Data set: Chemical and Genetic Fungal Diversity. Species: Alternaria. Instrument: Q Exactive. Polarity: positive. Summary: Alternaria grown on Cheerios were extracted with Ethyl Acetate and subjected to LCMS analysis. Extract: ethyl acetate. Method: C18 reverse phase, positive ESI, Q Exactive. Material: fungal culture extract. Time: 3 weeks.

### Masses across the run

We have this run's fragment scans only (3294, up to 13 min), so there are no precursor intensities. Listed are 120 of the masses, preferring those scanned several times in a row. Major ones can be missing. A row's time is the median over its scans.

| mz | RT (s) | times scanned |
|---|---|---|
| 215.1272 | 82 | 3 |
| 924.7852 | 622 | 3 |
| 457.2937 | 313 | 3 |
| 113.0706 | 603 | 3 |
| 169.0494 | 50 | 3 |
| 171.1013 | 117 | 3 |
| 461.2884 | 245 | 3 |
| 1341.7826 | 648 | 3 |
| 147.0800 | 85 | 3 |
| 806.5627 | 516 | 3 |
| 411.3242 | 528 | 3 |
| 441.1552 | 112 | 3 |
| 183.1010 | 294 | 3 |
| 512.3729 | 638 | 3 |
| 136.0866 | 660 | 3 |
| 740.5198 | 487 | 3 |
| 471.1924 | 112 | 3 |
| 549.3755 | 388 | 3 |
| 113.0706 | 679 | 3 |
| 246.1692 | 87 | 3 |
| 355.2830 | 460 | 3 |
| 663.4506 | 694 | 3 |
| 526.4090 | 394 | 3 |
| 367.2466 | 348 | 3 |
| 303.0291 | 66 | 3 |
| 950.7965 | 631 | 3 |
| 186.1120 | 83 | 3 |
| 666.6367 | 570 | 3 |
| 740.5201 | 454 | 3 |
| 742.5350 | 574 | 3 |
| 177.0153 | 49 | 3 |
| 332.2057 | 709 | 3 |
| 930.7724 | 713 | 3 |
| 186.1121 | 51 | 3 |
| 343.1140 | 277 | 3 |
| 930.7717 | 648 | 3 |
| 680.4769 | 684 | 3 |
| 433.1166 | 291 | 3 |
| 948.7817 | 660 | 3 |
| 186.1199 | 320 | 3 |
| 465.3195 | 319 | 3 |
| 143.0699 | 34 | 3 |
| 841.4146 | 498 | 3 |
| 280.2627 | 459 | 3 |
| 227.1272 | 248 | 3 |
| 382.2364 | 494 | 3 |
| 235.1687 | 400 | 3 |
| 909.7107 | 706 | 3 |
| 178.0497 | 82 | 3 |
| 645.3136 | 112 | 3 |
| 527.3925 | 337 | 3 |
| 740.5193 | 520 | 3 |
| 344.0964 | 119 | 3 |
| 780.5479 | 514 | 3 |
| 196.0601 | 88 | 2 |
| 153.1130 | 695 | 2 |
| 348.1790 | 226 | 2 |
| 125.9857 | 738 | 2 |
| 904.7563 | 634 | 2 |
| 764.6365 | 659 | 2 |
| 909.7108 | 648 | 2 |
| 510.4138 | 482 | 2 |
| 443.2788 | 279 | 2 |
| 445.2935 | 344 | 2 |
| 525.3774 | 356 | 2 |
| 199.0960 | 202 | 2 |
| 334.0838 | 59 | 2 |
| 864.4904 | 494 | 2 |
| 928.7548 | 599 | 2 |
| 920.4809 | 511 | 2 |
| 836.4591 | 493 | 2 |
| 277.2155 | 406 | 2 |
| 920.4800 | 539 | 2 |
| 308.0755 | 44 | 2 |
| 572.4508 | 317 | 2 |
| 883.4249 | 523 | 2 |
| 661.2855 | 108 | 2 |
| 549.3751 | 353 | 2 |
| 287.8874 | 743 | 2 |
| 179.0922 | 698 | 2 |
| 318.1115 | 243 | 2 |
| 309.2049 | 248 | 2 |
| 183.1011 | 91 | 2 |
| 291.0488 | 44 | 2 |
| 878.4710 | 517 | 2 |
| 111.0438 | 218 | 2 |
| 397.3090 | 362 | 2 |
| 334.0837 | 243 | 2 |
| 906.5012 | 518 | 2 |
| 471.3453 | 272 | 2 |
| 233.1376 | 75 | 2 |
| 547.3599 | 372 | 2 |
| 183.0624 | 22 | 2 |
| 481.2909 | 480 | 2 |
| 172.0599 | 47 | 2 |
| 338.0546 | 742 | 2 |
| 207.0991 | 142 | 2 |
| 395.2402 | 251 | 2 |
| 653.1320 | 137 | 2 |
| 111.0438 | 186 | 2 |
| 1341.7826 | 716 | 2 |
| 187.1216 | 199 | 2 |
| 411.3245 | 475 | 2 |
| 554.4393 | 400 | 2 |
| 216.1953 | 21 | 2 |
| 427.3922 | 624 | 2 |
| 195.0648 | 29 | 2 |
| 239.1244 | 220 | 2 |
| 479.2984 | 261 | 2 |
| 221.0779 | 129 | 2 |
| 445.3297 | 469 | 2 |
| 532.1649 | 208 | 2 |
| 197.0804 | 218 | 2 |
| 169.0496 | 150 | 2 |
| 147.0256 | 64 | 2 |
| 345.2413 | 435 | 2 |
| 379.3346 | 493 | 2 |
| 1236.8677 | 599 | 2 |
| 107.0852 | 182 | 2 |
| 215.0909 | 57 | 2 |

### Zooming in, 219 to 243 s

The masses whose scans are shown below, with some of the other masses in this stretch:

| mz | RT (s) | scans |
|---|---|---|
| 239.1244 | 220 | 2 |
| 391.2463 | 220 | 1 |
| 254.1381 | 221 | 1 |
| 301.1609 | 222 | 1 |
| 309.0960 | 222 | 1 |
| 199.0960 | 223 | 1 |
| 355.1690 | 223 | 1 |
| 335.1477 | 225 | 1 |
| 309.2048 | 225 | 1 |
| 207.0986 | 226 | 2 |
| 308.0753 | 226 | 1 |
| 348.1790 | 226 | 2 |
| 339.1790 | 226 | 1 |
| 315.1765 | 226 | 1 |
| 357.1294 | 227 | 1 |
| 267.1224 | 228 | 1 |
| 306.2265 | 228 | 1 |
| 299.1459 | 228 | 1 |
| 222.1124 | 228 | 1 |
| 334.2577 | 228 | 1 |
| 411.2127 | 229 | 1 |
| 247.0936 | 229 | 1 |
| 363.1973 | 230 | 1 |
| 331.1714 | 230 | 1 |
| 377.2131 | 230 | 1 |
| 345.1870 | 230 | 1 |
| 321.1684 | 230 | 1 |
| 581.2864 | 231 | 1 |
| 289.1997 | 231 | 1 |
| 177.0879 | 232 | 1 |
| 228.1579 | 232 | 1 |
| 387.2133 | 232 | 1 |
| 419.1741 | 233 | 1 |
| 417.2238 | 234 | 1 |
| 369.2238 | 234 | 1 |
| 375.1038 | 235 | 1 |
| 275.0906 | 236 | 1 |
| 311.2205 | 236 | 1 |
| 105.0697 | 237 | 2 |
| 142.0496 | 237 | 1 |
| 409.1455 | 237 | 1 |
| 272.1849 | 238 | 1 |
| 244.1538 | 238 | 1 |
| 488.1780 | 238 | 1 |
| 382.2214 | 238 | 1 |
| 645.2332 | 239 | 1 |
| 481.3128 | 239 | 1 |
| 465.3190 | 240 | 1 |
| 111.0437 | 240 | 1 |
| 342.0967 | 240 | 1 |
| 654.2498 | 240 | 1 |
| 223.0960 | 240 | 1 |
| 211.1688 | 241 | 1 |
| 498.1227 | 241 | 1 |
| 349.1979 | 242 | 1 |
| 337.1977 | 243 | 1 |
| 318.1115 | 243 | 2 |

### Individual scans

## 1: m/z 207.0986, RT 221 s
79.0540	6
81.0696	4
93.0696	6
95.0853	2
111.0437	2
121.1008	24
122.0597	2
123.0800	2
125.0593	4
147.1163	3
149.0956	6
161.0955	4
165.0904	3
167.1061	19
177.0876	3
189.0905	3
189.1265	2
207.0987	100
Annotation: Tentative composition C10H16NaO3+. Estimated probability 0.81.
Peaks:
79.0540 C6H7+ loss of C4H9NaO3
81.0696 C6H9+ loss of C4H7NaO3
93.0696 C7H9+ loss of C3H7NaO3
95.0853 C7H11+ loss of C3H5NaO3
111.0437 C6H7O2+ loss of C4H9NaO
123.0800 C8H11O+ loss of C2H5NaO2
125.0593 C7H9O2+ loss of C3H7NaO
149.0956 C10H13O+
165.0904 C10H13O2+
167.1061 C10H15O2+ loss of HNaO
177.0876 C9H14NaO2+ loss of CH2O
207.0987 precursor

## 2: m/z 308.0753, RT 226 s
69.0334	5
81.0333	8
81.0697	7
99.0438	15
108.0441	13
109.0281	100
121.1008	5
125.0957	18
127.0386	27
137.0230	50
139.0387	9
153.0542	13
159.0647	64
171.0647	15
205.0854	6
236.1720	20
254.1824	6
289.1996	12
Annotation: Tentative composition C14H14NO7+. Estimated probability 0.78.
Peaks:
69.0334 C4H5O+
81.0333 C5H5O+
81.0697 C6H9+
99.0438 C5H7O2+
108.0441 C6H6NO+
109.0281 C6H5O2+ loss of C8H9NO5
127.0386 C6H7O3+ loss of C8H7NO4
137.0230 C7H5O3+ loss of C7H9NO4
139.0387 C7H7O3+ loss of C7H7NO4
153.0542 C8H9O3+ loss of C6H5NO4
171.0647 C8H11O4+ loss of C6H3NO3
205.0854 C12H13O3+ loss of C2HNO4

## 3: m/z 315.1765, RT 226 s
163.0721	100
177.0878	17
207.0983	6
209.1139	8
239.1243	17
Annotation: The ion is C12H23N6O4+. This ion alone may not settle the call. Estimated probability 0.96.
Peaks:
163.0721 C6H7N6+
209.1139 C8H13N6O+ loss of C4H10O3
239.1243 C9H15N6O2+ loss of C3H8O2

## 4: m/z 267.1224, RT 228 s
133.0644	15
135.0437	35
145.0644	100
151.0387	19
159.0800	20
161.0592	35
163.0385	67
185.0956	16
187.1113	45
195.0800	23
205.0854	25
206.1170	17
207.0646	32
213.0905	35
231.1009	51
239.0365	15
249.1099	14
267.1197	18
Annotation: Ion C14H19O5+, likely [M+H]+ of C14H18O5; structure open. Estimated probability 0.97.
Chance of each structure for C14H18O5 [M+H]+:
CC(O)CC(O)CC1Cc2cccc(O)c2C(=O)O1 (in silico), p=13%
O=C1OC(CCCC(O)CO)Cc2cccc(O)c21, p=11%
none of these, p=76%
Peaks:
133.0644 C9H9O+ loss of C5H10O4
135.0437 C8H7O2+ loss of C6H12O3
145.0644 C10H9O+ loss of C4H10O4
151.0387 C8H7O3+ loss of C6H12O2
159.0800 C11H11O+ loss of C3H8O4
161.0592 C10H9O2+ loss of C4H10O3
163.0385 C9H7O3+ loss of C5H12O2
185.0956 C13H13O+
187.1113 C13H15O+ loss of CH4O4
195.0800 C14H11O+
205.0854 C12H13O3+ loss of C2H6O2
207.0646 C11H11O4+ loss of C3H8O
213.0905 C14H13O2+ loss of 3 H2O
231.1009 C14H15O3+ loss of 2 H2O
267.1197 precursor

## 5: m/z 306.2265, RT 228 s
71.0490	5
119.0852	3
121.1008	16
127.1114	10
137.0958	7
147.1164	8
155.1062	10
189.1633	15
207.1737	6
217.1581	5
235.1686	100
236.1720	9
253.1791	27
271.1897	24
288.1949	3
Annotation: Ion C15H32NO5+, likely [M+NH4]+ of C15H28O5; structure open. Estimated probability 0.98.
Peaks:
71.0490 C4H7O+
127.1114 C8H15O+ loss of C7H17NO4
137.0958 C9H13O+
147.1164 C11H15+
155.1062 C9H15O2+
189.1633 C14H21+
207.1737 C14H23O+
217.1581 C15H21O+
235.1686 C15H23O2+
253.1791 C15H25O3+ loss of 2 H2O + NH3
271.1897 C15H27O4+ loss of H2O + NH3

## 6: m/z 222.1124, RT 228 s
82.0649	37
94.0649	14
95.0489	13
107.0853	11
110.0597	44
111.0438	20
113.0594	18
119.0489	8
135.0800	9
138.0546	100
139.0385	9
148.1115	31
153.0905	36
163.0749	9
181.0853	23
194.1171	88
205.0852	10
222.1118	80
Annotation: The ion is C12H16NO3+. Estimated probability 0.99.
Peaks:
82.0649 C5H8N+ loss of C7H8O3
94.0649 C6H8N+ loss of C6H8O3
95.0489 C6H7O+ loss of C6H9NO2
107.0853 C8H11+ loss of C4H5NO3
110.0597 C6H8NO+ loss of C6H8O2
111.0438 C6H7O2+ loss of C6H9NO
113.0594 C6H9O2+ loss of C6H7NO
119.0489 C8H7O+ loss of C4H9NO2
135.0800 C9H11O+ loss of C3H5NO2
138.0546 C7H8NO2+ loss of C5H8O
139.0385 C7H7O3+ loss of C5H9N
148.1115 C10H14N+ loss of C2H2O3
153.0905 C9H13O2+ loss of C3H3NO
163.0749 C10H11O2+ loss of C2H5NO
181.0853 C10H13O3+ loss of C2H3N
194.1171 C11H16NO2+ loss of CO
205.0852 C12H13O3+ loss of NH3
222.1118 precursor

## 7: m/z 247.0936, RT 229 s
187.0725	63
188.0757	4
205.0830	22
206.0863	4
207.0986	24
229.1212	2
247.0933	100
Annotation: Ion C12H16NaO4+, likely [M+Na]+ of C12H16O4; structure open. Estimated probability 0.96.
Peaks:
187.0725 C10H12NaO2+ loss of C2H4O2
205.0830 C10H14NaO3+ loss of C2H2O
247.0933 precursor

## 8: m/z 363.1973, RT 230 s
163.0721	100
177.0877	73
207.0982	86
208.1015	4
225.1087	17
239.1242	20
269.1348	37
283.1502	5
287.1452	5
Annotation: Ion C13H27N6O6+, likely [M+H]+ of C13H26N6O6; structure open. Estimated probability 0.94. Likely class: Organonitrogen compounds.
Chance of each structure for C13H26N6O6 [M+H]+:
COCN(CO)c1nc(N(CO)COC)nc(N(COC)COC)n1, p=46%
COCN(COC)c1nc(N(CO)CO)nc(N(COC)COC)n1, p=23%
none of these, p=31%
Peaks:
163.0721 C6H7N6+
177.0877 C7H9N6+
269.1348 C10H17N6O3+
283.1502 C11H19N6O3+
287.1452 C10H19N6O4+ loss of C3H8O2

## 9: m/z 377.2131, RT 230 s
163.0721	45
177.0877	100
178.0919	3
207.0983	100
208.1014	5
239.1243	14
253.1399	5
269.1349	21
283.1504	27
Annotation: Level 2: C14H28N6O6 | [M+H]+ | COCN(CO)c1nc(N(COC)COC)nc(N(COC)COC)n1 No standard was run, so an isomer is possible.
Peaks:
163.0721 C6H7N6+
177.0877 C7H9N6+
207.0983 C8H11N6O+
283.1504 C11H19N6O3+

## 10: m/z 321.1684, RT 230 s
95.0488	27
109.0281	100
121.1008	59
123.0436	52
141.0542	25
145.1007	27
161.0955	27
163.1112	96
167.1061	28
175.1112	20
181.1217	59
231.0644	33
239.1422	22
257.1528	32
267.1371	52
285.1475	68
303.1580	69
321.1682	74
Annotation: The ion is C18H25O5+. Estimated probability 1.00.
Peaks:
95.0488 C6H7O+
109.0281 C6H5O2+
123.0436 C7H7O2+ loss of C11H18O3
141.0542 C7H9O3+ loss of C11H16O2
145.1007 C11H13+ loss of C7H12O5
161.0955 C11H13O+ loss of C7H12O4
163.1112 C11H15O+ loss of C7H10O4
167.1061 C10H15O2+ loss of C8H10O3
175.1112 C12H15O+ loss of C6H10O4
181.1217 C11H17O2+ loss of C7H8O3
239.1422 C17H19O+
257.1528 C17H21O2+ loss of CH2O2 + H2O
267.1371 C18H19O2+ loss of 3 H2O
285.1475 C18H21O3+ loss of 2 H2O
303.1580 C18H23O4+ loss of H2O
321.1682 precursor

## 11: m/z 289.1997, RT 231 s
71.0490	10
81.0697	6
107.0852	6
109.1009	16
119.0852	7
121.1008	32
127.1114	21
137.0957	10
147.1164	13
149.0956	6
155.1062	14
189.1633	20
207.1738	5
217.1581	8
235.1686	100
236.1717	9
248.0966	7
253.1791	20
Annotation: Comes out with scan 5, and together they fit one molecule, C15H28O5, as [M+NH4]+ there and [M+H]+ here. So this ion is probably C15H29O5+.
Peaks:
71.0490 C4H7O+
81.0697 C6H9+
107.0852 C8H11+
109.1009 C8H13+ loss of C7H16O5
119.0852 C9H11+
127.1114 C8H15O+ loss of C7H14O4
137.0957 C9H13O+
147.1164 C11H15+
149.0956 C10H13O+
155.1062 C9H15O2+ loss of C6H14O3
189.1633 C14H21+
207.1738 C14H23O+
217.1581 C15H21O+
235.1686 C15H23O2+ loss of 3 H2O
253.1791 C15H25O3+ loss of 2 H2O

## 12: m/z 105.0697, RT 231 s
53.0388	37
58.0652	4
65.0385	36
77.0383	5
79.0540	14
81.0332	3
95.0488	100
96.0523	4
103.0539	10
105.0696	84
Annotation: The ion is C8H9+.

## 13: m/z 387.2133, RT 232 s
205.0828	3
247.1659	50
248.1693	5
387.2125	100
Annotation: Ion C21H32NaO5+, likely [M+Na]+ of C21H32O5; structure open. Estimated probability 0.98.
Chance of each structure for C21H32O5 [M+Na]+:
Talarolutin B, CC1CC(=O)C2=C(O1)OC1(C)CCC3C(C)(C)C(O)CC(O)C3(C)C1C2, p=22%
Tricycloalternarene 6a, CC(CCC(O)C(C)(C)O)C1=CCC2(C)OC3=C(CC12)C(=O)CCC3O, p=11%
Tricycloalternarene E, CC(CO)CCCC(C)C1=CCC2(C)OC3=C(CC12O)C(=O)C(O)CC3, p=11%
Tricycloalternarene 6b, CC(CCC(O)C(C)(C)O)C1=CCC2(C)OC3=C(CC12)C(=O)C(O)CC3, p=8%
none of these, p=48%
Peaks:
205.0828 C10H14NaO3+ loss of C11H18O2
247.1659 C14H24NaO2+ loss of C7H8O3
387.2125 precursor

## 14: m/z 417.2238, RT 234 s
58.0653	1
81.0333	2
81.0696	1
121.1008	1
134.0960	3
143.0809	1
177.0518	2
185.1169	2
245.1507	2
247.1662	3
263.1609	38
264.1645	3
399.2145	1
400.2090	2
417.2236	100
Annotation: Ion C22H34NaO6+, likely [M+Na]+ of C22H34O6; structure open. Estimated probability 0.93. Likely class: Prenol lipids.
Chance of each structure for C22H34O6 [M+Na]+:
Guignardone W, COC1CC(O)C2=C(CC3C(C(C)=CCC(O)C(C)(C)O)CCC3(C)O2)C1=O, p=15%
none of these, p=85%
Peaks:
81.0333 C5H5O+
177.0518 C8H10NaO3+
185.1169 C10H17O3+
245.1507 C14H22NaO2+ loss of C8H12O4
247.1662 C14H24NaO2+ loss of C8H10O4
263.1609 C14H24NaO3+ loss of C8H10O3
417.2236 precursor

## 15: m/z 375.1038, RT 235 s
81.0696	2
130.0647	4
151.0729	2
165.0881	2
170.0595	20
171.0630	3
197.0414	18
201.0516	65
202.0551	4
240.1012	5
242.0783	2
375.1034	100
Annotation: Ion C17H20NaO8+, likely [M+Na]+ of C17H20O8; structure open. Estimated probability 0.98.
Peaks:
197.0414 C7H10NaO5+ loss of C10H10O3
201.0516 C10H10NaO3+ loss of C7H10O5
375.1034 precursor

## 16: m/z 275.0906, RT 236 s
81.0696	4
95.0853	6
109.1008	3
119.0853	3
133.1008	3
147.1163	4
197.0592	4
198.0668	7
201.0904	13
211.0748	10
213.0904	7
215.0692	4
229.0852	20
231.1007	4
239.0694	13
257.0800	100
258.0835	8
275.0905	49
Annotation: The ion is C15H15O5+. Estimated probability 1.00.
Peaks:
95.0853 C7H11+ loss of C8H4O5
197.0592 C13H9O2+ loss of C2H6O3
201.0904 C13H13O2+ loss of C2H2O3
211.0748 C14H11O2+ loss of CH2O2 + H2O
213.0904 C14H13O2+ loss of CH2O3
215.0692 C13H11O3+ loss of C2H4O2
229.0852 C14H13O3+ loss of CH2O2
231.1007 C14H15O3+ loss of CO2
239.0694 C15H11O3+ loss of 2 H2O
257.0800 C15H13O4+ loss of H2O
275.0905 precursor

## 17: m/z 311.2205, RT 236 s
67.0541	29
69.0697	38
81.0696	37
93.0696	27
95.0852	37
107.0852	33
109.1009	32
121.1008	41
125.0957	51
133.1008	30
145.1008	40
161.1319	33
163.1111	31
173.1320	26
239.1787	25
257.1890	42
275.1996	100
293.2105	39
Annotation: The ion is C18H31O4+. Estimated probability 1.00.
Peaks:
67.0541 C5H7+
69.0697 C5H9+
81.0696 C6H9+
93.0696 C7H9+
95.0852 C7H11+
107.0852 C8H11+
109.1009 C8H13+
125.0957 C8H13O+ loss of C10H18O3
133.1008 C10H13+ loss of C8H18O4
145.1008 C11H13+
161.1319 C12H17+ loss of C6H14O4
163.1111 C11H15O+ loss of C7H16O3
239.1787 C18H23+
257.1890 C18H25O+ loss of 3 H2O
275.1996 C18H27O2+ loss of 2 H2O
293.2105 C18H29O3+ loss of H2O

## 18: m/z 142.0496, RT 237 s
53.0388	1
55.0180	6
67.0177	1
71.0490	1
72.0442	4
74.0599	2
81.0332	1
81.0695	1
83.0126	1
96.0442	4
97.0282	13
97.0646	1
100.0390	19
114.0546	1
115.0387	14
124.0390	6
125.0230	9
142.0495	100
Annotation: Ion C6H8NO3+, likely [M+H]+ of C6H7NO3; structure open. Estimated probability 0.86.
Chance of each structure for C6H7NO3 [M+H]+:
azepane-2,4,5-trione, O=C1CC(=O)C(=O)CCN1, p=6%
4-acetyl-3-hydroxy-1,2-dihydropyrrol-5-one, CC(=O)C1=C(O)CNC1=O, p=4%
4-hydroxy-6-oxo-2,3-dihydro-1H-pyridine-5-carbaldehyde, O=CC1=C(O)CCNC1=O, p=3%
3-acetyl-4-hydroxy-1,2-dihydropyrrol-5-one, CC(=O)C1=C(O)C(=O)NC1, p=3%
none of these, p=84%
Peaks:
53.0388 C4H5+ loss of C2H3NO3
55.0180 C3H3O+ loss of C3H5NO2
67.0177 C4H3O+ loss of C2H5NO2
71.0490 C4H7O+ loss of C2HNO2
72.0442 C3H6NO+ loss of C3H2O2
81.0332 C5H5O+ loss of CH3NO2
83.0126 C4H3O2+ loss of C2H5NO
96.0442 C5H6NO+ loss of CH2O2
97.0282 C5H5O2+ loss of CH3NO
100.0390 C4H6NO2+ loss of C2H2O
114.0546 C5H8NO2+ loss of CO
115.0387 C5H7O3+ loss of HCN
124.0390 C6H6NO2+ loss of H2O
125.0230 C6H5O3+ loss of NH3
142.0495 precursor

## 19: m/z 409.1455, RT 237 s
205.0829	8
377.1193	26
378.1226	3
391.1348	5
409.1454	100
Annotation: The ion is C18H26NaO9+. Estimated probability 0.99.
Peaks:
205.0829 C10H14NaO3+
377.1193 C17H22NaO8+ loss of CH4O
391.1348 C18H24NaO8+ loss of H2O
409.1454 precursor

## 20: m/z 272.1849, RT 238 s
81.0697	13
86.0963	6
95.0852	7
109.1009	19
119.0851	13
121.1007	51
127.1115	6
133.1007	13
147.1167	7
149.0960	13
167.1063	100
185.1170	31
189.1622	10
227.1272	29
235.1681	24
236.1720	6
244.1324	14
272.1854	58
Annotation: Tentative composition C14H26NO4+. Estimated probability 0.83.
Peaks:
81.0697 C6H9+ loss of C8H17NO4
86.0963 C5H12N+ loss of C9H14O4
95.0852 C7H11+ loss of C7H15NO4
109.1009 C8H13+ loss of C6H13NO4
119.0851 C9H11+
127.1115 C8H15O+ loss of C6H11NO3
133.1007 C10H13+
147.1167 C11H15+
149.0960 C10H13O+
167.1063 C10H15O2+ loss of C4H11NO2
185.1170 C10H17O3+ loss of C4H9NO
227.1272 C12H19O4+ loss of C2H7N
272.1854 precursor

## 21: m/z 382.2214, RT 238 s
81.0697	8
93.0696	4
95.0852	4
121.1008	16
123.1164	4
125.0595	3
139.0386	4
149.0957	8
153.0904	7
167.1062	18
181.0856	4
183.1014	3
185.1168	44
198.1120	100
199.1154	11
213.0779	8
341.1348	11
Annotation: The ion is C20H32NO6+. Estimated probability 0.96.
Peaks:
81.0697 C6H9+
139.0386 C7H7O3+
149.0957 C10H13O+
153.0904 C9H13O2+
167.1062 C10H15O2+
181.0856 C10H13O3+
185.1168 C10H17O3+ loss of C10H15NO3
198.1120 C10H16NO3+ loss of C10H16O3

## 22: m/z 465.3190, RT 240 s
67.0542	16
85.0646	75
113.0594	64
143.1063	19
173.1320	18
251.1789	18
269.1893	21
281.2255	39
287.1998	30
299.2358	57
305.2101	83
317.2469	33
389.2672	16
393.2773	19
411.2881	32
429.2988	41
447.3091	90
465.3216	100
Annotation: The ion is C27H45O6+. Estimated probability 1.00.
Peaks:
67.0542 C5H7+
85.0646 C5H9O+
113.0594 C6H9O2+
143.1063 C8H15O2+
173.1320 C13H17+
251.1789 C19H23+
287.1998 C19H27O2+ loss of C8H18O4
299.2358 C21H31O+ loss of C6H14O5
305.2101 C19H29O3+ loss of C8H16O3
317.2469 C21H33O2+ loss of C6H12O4
389.2672 C24H37O4+ loss of C3H8O2
393.2773 C27H37O2+
411.2881 C27H39O3+ loss of 3 H2O
429.2988 C27H41O4+ loss of 2 H2O
447.3091 C27H43O5+ loss of H2O
465.3216 precursor

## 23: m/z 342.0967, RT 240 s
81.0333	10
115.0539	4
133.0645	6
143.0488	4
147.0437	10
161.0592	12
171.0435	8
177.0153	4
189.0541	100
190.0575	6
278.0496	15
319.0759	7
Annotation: The ion is C18H16NO6+. Estimated probability 1.00.
Peaks:
81.0333 C5H5O+
115.0539 C9H7+
133.0645 C9H9O+
147.0437 C9H7O2+ loss of C9H9NO4
161.0592 C10H9O2+ loss of C8H7NO4
171.0435 C11H7O2+ loss of C7H9NO4
189.0541 C11H9O3+ loss of C7H7NO3

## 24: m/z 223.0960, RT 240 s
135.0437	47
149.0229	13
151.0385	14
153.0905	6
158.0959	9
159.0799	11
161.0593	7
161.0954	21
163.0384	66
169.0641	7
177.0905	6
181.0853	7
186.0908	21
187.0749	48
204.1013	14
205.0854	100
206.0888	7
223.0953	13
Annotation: Ion C12H15O4+, likely [M+H]+ of C12H14O4; structure open. Estimated probability 0.98.
Peaks:
135.0437 C8H7O2+ loss of C4H8O2
149.0229 C8H5O3+ loss of C4H10O
151.0385 C8H7O3+ loss of C4H8O
153.0905 C9H13O2+ loss of C3H2O2
159.0799 C11H11O+ loss of CH2O2 + H2O
161.0593 C10H9O2+ loss of C2H6O2
161.0954 C11H13O+ loss of CH2O3
163.0384 C9H7O3+ loss of C3H8O
169.0641 C12H9O+ loss of 3 H2O
177.0905 C11H13O2+ loss of CH2O2
181.0853 C10H13O3+ loss of C2H2O
187.0749 C12H11O2+ loss of 2 H2O
205.0854 C12H13O3+ loss of H2O
223.0953 precursor

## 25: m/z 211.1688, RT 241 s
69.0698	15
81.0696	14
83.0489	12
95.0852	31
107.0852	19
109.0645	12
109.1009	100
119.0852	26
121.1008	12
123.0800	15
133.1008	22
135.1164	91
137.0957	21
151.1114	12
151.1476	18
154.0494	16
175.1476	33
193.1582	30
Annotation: The ion is C13H23O2+. Estimated probability 1.00.
Peaks:
69.0698 C5H9+ loss of C8H14O2
81.0696 C6H9+ loss of C7H14O2
83.0489 C5H7O+ loss of C8H16O
95.0852 C7H11+ loss of C6H12O2
107.0852 C8H11+ loss of C5H12O2
109.0645 C7H9O+ loss of C6H14O
109.1009 C8H13+ loss of C5H10O2
123.0800 C8H11O+ loss of C5H12O
133.1008 C10H13+
135.1164 C10H15+ loss of C3H8O2
137.0957 C9H13O+ loss of C4H10O
151.1114 C10H15O+ loss of C3H8O
151.1476 C11H19+ loss of C2H4O2
175.1476 C13H19+ loss of 2 H2O
193.1582 C13H21O+ loss of H2O

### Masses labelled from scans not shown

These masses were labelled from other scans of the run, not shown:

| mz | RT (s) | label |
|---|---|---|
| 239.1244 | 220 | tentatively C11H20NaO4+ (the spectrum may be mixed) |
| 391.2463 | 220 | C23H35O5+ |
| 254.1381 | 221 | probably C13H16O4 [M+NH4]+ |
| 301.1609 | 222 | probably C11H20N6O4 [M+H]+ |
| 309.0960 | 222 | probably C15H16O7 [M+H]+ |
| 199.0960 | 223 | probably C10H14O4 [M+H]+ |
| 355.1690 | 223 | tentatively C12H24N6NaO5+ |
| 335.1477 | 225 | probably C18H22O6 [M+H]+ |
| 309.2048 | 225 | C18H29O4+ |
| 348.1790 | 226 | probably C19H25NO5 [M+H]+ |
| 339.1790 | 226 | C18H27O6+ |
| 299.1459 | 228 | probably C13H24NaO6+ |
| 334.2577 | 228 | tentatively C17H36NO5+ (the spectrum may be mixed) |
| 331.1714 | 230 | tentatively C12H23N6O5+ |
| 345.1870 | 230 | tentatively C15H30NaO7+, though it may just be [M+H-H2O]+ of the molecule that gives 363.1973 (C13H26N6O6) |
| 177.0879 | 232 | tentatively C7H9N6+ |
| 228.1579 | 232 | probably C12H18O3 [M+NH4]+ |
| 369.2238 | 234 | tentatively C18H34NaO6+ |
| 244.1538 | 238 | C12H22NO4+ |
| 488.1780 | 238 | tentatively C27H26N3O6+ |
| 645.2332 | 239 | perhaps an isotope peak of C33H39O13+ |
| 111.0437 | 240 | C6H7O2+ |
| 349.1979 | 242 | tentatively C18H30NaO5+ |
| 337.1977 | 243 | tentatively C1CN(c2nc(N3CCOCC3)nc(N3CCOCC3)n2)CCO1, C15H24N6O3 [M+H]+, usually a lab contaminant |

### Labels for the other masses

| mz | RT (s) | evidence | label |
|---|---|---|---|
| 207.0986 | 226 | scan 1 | tentatively C10H16NaO3+ |
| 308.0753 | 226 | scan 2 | tentatively C14H14NO7+ |
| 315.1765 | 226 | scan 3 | probably C12H23N6O4+ |
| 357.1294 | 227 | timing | probably [M+Na]+ of the molecule that gives 335.1477 (C18H22O6) |
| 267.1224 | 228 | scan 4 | probably C14H18O5 [M+H]+ |
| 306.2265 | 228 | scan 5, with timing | probably [M+NH4]+ of the molecule that gives 289.1997 (C15H28O5) |
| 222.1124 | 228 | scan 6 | C12H16NO3+ |
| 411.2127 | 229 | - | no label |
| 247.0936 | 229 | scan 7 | probably C12H16O4 [M+Na]+ |
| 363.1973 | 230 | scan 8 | probably C13H26N6O6 [M+H]+ |
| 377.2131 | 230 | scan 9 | putatively COCN(CO)c1nc(N(COC)COC)nc(N(COC)COC)n1, C14H28N6O6 [M+H]+, usually a lab contaminant |
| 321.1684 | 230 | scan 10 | C18H25O5+ |
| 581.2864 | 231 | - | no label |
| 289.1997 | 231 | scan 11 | probably C15H28O5 [M+H]+ |
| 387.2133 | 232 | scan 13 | probably C21H32O5 [M+Na]+ |
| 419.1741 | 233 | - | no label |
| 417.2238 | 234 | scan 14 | probably C22H34O6 [M+Na]+ |
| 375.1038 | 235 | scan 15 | probably C17H20O8 [M+Na]+ |
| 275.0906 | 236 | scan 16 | C15H15O5+ |
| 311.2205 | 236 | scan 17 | C18H31O4+ |
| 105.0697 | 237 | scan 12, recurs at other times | probably C8H9+ (perhaps background, or a peak's tail) |
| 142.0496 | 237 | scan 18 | probably C6H7NO3 [M+H]+ |
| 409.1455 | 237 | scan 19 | C18H26NaO9+ |
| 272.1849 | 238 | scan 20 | tentatively C14H26NO4+ |
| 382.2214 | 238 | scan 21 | C20H32NO6+ |
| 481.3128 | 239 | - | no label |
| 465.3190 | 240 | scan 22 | C27H45O6+ |
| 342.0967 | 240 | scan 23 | C18H16NO6+ |
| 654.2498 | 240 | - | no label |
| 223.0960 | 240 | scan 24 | probably C12H14O4 [M+H]+ |
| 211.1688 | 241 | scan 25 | C13H23O2+ |
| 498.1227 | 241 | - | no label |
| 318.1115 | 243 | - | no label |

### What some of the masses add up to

- At 225 s, 2 masses probably come from one molecule, C18H22O6: 335.1477 [M+H]+ and 357.1294 [M+Na]+.
- At 231 s, 2 masses probably come from one molecule, C15H28O5: 289.1997 [M+H]+ and 306.2265 [M+NH4]+.